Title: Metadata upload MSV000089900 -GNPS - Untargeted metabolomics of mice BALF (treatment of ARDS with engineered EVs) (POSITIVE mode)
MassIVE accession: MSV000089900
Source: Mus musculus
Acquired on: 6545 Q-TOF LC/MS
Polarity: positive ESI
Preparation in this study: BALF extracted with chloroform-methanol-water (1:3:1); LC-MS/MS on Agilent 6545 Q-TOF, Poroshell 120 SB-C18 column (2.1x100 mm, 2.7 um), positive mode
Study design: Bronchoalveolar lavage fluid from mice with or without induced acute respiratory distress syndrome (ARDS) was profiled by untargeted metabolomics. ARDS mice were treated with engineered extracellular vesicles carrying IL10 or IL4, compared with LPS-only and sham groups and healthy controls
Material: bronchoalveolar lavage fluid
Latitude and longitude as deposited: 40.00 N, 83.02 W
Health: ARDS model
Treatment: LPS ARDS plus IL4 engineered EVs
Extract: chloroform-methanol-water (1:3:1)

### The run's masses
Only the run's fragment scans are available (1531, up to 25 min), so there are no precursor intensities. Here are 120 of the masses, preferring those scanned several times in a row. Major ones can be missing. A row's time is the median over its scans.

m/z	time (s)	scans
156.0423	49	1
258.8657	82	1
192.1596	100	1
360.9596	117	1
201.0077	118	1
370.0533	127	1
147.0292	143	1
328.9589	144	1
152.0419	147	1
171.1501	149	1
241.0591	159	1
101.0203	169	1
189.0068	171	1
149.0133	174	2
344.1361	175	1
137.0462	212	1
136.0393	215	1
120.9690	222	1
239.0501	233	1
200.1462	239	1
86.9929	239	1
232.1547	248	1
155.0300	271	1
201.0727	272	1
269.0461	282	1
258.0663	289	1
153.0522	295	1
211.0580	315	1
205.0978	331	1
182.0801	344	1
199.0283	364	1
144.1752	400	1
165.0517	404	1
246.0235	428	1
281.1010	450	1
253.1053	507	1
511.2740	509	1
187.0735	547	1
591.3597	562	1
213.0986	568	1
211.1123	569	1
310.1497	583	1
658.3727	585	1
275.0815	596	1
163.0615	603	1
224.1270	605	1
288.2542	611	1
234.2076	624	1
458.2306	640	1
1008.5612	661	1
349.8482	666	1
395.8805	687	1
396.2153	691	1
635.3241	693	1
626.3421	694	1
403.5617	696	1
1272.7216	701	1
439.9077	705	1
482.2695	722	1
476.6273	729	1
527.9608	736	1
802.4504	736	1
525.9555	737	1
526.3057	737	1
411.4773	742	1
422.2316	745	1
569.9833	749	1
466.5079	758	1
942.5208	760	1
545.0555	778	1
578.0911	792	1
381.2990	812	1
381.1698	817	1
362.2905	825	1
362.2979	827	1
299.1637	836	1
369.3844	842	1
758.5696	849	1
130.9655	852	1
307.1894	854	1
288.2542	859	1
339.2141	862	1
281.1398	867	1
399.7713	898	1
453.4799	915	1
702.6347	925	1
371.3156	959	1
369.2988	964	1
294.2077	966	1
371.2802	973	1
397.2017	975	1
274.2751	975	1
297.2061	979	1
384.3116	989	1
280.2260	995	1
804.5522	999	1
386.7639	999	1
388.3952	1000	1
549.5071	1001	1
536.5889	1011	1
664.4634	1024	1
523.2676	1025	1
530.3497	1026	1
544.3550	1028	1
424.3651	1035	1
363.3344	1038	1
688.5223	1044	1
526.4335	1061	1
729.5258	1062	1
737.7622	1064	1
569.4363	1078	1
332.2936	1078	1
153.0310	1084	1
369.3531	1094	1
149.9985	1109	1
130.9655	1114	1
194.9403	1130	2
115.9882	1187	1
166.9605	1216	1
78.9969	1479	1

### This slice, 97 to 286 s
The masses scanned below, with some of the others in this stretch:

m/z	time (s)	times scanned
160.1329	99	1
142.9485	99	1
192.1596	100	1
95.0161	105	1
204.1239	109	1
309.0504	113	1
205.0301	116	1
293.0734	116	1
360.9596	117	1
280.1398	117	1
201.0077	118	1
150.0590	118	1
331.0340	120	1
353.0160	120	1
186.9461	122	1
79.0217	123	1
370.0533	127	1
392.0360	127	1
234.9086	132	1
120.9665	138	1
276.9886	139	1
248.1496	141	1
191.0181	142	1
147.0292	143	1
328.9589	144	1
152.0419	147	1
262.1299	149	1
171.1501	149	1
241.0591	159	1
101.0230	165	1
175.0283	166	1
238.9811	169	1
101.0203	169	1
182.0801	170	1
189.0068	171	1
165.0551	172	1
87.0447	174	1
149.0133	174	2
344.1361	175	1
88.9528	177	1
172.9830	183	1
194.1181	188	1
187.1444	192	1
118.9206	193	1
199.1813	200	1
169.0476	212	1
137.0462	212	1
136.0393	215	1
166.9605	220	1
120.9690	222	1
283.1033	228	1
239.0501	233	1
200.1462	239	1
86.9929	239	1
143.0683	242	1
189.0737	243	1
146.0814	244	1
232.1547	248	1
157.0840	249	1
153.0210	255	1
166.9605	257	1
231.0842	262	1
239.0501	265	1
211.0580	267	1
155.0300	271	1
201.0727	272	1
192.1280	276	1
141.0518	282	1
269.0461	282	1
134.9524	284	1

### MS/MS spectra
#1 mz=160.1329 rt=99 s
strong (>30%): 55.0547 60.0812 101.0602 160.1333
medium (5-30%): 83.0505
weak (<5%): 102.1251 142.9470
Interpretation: The ion is C8H18NO2+.

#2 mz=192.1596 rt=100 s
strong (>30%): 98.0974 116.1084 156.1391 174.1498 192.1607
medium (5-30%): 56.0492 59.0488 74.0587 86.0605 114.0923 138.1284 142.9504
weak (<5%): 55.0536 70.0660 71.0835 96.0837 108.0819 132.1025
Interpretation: [M+H]+ of Triisopropanolamine (C9H21NO3); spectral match. CC(O)CN(CC(C)O)CC(C)O

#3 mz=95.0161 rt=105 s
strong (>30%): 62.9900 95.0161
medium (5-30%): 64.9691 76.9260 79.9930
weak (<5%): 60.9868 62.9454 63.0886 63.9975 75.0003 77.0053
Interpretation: Assigned product ions: 77.0053 C2H5OS+, 64.9691 HO2S+, 62.9900 CH3OS+. The ion is C2H7O2S+.

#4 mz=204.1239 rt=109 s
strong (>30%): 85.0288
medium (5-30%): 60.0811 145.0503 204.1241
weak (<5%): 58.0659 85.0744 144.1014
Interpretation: The ion is C9H18NO4+. Class: Carboxylic acids and derivatives.

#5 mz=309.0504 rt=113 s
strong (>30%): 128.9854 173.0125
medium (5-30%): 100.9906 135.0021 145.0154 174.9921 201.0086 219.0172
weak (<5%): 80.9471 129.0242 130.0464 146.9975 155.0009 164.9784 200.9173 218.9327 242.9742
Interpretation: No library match. Tentative formulas, best first: C8H13N4O7S+ 0.09. Precursor loses C6H12O6 to 128.9854.

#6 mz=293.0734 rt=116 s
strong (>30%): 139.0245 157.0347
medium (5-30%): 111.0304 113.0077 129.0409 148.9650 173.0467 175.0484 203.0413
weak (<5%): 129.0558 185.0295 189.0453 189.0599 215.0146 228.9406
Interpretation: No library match. Tentative formulas, best first: C8H13N4O8+ 0.33.

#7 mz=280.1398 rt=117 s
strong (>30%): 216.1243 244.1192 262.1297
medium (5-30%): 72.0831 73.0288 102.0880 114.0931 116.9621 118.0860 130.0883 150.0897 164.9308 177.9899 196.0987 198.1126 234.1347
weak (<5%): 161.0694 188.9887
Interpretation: Ion C11H22NO7+, likely [M+H]+ of C11H21NO7; structure open. Class: Carboxylic acids and derivatives.
Ranked candidates for C11H21NO7 [M+H]+:
  9% CC(C)C(NCC(=O)C(O)C(O)C(O)CO)C(=O)O
  8% N-(1-Deoxy-1-fructosyl)valine, CC(C)C(NCC1(O)OC(CO)C(O)C1O)C(=O)O
  6% N-(1-deoxy-fructopyranos-1-yl)-valine betaine, CC(C)C(NCC1(O)OCC(O)C(O)C1O)C(=O)O
  77% other

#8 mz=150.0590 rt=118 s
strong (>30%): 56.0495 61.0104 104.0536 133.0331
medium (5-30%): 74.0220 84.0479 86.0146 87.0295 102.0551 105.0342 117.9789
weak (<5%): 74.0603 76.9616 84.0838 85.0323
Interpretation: [M+H]+, C5H11NO2S, CSCCC(N)C(=O)O, Methionine [level 2]. Class: Organic acids and derivatives > Carboxylic acids and derivatives.

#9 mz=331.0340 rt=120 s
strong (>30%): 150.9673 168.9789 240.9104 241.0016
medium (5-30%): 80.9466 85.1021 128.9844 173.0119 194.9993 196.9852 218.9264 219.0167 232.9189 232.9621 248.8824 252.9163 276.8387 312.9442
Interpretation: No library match. No formula scored well. Precursor loses C6H10O5 to 168.9789.

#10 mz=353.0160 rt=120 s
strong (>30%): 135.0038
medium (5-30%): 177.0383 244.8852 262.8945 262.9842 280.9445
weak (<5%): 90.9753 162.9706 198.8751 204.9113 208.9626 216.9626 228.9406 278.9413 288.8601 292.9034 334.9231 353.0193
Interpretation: Reads as inorganic or metal-containing ion.

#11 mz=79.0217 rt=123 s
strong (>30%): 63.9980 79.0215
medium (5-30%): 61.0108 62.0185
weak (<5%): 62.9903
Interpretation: Assigned product ions: 62.9903 CH3OS+, 61.0108 C2H5S+. Best structure, with high confidence: Dimethyl sulfoxide, C[S+](C)[O-] (C2H6OS, [M+H]+).
Ranked candidates for C2H6OS [M+H]+:
  90% Dimethyl sulfoxide, C[S+](C)[O-]
  10% other

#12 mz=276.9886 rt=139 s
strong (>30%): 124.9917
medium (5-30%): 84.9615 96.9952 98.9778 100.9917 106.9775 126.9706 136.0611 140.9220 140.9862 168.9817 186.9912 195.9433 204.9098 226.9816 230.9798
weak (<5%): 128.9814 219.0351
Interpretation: Reads as inorganic or metal-containing ion.

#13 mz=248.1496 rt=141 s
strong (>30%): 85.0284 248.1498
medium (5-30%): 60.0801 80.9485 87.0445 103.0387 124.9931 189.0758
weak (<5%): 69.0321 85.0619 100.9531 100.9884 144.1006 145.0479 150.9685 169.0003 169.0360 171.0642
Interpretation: Peaks explained: 189.0758 C8H13O5+, 103.0387 C4H7O3+, 85.0284 C4H5O2+, 60.0801 C3H10N+. CAR 4:0;O, C11H21NO5, [M+H]+ (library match).

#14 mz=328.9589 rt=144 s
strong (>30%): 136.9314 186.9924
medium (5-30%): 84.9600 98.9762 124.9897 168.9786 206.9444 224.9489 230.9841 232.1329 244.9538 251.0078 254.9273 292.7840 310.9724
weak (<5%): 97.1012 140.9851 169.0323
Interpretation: Best ion formula, uncertain: C9H8NaO8P2+.

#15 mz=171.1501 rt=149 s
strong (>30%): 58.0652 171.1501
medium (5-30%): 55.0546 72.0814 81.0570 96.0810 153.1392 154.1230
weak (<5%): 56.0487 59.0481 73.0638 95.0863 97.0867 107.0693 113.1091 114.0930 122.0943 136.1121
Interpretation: Assigned ions: 154.1230 C9H16NO+, 153.1392 C9H17N2+, 96.0810 C6H10N+, 72.0814 C4H10N+, 58.0652 C3H8N+, 55.0546 C4H7+. Ion C9H19N2O+, likely [M+H]+ of C9H18N2O; structure open.
Ranked candidates for C9H18N2O [M+H]+:
  38% CC1(C)CC(=NO)CC(C)(C)N1
  62% other

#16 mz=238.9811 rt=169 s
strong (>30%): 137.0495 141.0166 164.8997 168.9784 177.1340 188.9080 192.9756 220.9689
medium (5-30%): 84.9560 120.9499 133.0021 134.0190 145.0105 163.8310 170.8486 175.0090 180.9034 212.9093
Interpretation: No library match. No formula scored well. Precursor loses H2O to 220.9689, CH2O2 to 192.9756.

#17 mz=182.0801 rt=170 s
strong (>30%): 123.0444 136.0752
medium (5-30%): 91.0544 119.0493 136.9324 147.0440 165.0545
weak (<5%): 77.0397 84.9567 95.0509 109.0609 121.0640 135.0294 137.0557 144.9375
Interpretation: Fragment formulas: 136.0752 C8H10NO+, 123.0444 C7H7O2+, 91.0544 C7H7+. Best structure, with high confidence: Tyrosine, NC(Cc1ccc(O)cc1)C(=O)O (C9H11NO3, [M+H]+). Class: Carboxylic acids and derivatives.
Ranked candidates for C9H11NO3 [M+H]+:
  90% Tyrosine, NC(Cc1ccc(O)cc1)C(=O)O
  10% other

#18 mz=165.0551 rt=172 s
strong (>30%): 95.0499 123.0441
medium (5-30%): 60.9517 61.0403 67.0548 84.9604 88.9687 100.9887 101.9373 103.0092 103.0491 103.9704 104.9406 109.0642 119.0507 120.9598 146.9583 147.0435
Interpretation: Elutes with scan 17, and the two masses fit one molecule, C9H11NO3, as [M+H]+ there and [M+H-NH3]+ here. The ion is then C9H9O3+.

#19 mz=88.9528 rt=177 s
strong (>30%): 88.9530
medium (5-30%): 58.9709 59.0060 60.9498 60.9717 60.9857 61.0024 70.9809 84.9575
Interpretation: Reads as inorganic or metal-containing ion. This scan alone may not settle the call.

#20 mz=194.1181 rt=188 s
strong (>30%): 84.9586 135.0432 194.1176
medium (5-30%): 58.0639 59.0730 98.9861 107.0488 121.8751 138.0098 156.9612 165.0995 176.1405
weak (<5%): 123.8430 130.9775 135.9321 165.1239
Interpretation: The ion is C11H16NO2+.
Ranked candidates for C11H16NO2 [M]+:
  35% (4-carboxyphenyl)methyl-trimethylazanium, C[N+](C)(C)Cc1ccc(C(=O)O)cc1
  5% (3-carboxyphenyl)methyl-trimethylazanium, C[N+](C)(C)Cc1cccc(C(=O)O)c1
  60% other

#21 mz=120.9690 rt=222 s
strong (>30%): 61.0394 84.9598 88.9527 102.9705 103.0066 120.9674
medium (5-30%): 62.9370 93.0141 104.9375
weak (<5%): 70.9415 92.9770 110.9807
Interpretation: Reads as inorganic or metal-containing ion.

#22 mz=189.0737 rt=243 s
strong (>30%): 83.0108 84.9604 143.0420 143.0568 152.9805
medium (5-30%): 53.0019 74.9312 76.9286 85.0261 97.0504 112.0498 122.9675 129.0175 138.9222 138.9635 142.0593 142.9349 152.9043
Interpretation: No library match. No formula scored well.

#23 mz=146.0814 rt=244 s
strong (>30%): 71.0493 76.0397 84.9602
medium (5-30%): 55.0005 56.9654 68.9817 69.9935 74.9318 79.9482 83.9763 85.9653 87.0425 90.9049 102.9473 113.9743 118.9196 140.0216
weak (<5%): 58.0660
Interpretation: The ion is C6H12NO3+. This scan alone may not settle the call. Much of the strong signal is not assigned to this ion.

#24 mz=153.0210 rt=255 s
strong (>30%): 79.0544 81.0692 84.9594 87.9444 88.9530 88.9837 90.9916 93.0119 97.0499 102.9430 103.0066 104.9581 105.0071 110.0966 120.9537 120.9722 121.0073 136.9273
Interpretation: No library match. No formula scored well.

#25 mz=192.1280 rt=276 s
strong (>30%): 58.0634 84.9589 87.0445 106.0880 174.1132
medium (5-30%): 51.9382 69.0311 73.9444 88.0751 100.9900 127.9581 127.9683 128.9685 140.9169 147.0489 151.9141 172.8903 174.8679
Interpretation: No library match. No formula scored well.

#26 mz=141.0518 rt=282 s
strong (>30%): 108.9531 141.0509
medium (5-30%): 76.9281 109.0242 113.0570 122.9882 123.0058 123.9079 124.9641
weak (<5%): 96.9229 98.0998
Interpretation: Best ion formula, uncertain: C5H10NaO3+.

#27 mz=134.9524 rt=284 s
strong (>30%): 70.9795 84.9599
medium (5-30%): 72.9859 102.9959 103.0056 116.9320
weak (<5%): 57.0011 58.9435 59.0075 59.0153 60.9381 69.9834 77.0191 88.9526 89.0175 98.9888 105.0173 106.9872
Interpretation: Reads as inorganic or metal-containing ion.

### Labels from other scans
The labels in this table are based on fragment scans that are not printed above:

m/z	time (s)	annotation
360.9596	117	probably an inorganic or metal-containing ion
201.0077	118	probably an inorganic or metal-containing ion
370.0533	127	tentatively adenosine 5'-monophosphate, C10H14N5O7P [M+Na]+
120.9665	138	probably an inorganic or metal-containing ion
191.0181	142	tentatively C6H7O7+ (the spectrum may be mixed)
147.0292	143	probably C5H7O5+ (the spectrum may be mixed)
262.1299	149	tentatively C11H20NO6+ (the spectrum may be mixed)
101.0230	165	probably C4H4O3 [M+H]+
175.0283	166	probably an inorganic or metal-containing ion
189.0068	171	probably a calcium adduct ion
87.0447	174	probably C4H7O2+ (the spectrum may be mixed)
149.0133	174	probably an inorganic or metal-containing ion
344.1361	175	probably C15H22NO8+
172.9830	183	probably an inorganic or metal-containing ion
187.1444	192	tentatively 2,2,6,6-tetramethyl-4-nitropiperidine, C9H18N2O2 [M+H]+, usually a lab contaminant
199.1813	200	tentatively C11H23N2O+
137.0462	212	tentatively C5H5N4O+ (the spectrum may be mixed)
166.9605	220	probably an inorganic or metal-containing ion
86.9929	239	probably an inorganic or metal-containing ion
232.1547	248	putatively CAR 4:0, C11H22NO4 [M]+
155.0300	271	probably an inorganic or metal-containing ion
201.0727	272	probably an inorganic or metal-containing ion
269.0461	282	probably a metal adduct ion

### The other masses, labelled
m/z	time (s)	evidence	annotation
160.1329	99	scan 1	C8H18NO2+
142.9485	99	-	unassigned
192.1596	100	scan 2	putatively Triisopropanolamine, C9H21NO3 [M+H]+, usually a lab contaminant
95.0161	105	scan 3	C2H7O2S+
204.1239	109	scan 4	C9H18NO4+
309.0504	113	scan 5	unassigned
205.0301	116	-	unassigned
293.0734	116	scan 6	unassigned
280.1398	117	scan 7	probably C11H21NO7 [M+H]+
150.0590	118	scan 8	putatively Methionine, C5H11NO2S [M+H]+
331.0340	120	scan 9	unassigned
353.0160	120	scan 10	probably an inorganic or metal-containing ion
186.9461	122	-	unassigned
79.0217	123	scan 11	Dimethyl sulfoxide, C2H6OS [M+H]+, usually a lab contaminant
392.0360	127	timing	probably [M+2Na-H]+ of the molecule that gives 370.0533 (tentatively adenosine 5'-monophosphate)
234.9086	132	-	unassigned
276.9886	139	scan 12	probably an inorganic or metal-containing ion
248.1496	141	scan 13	putatively CAR 4:0;O, C11H21NO5 [M+H]+
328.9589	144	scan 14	tentatively C9H8NaO8P2+
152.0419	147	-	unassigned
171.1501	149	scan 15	probably C9H18N2O [M+H]+
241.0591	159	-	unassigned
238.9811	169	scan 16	unassigned
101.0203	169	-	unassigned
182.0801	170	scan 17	Tyrosine, C9H11NO3 [M+H]+
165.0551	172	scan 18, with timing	probably [M+H-NH3]+ of the molecule that gives 182.0801 (Tyrosine)
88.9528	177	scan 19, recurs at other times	probably an inorganic or metal-containing ion (perhaps background, or a peak's tail)
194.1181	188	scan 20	C11H16NO2+
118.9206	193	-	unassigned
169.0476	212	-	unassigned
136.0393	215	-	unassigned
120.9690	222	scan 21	probably an inorganic or metal-containing ion
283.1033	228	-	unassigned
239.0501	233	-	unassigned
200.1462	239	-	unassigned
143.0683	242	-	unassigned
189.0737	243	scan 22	unassigned
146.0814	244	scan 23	probably C6H12NO3+ (the spectrum may be mixed)
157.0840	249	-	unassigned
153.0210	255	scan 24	unassigned
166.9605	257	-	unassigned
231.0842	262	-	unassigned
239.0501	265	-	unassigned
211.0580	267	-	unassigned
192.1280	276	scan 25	unassigned
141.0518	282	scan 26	tentatively C5H10NaO3+
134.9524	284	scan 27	probably an inorganic or metal-containing ion

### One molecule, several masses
- At 127 s, 2 masses probably come from one molecule, tentatively adenosine 5'-monophosphate (C10H14N5O7P): 370.0533 [M+Na]+ and 392.0360 [M+2Na-H]+.
- At 170 s, 2 masses probably come from one molecule, Tyrosine (C9H11NO3): 182.0801 [M+H]+ and 165.0551 [M+H-NH3]+.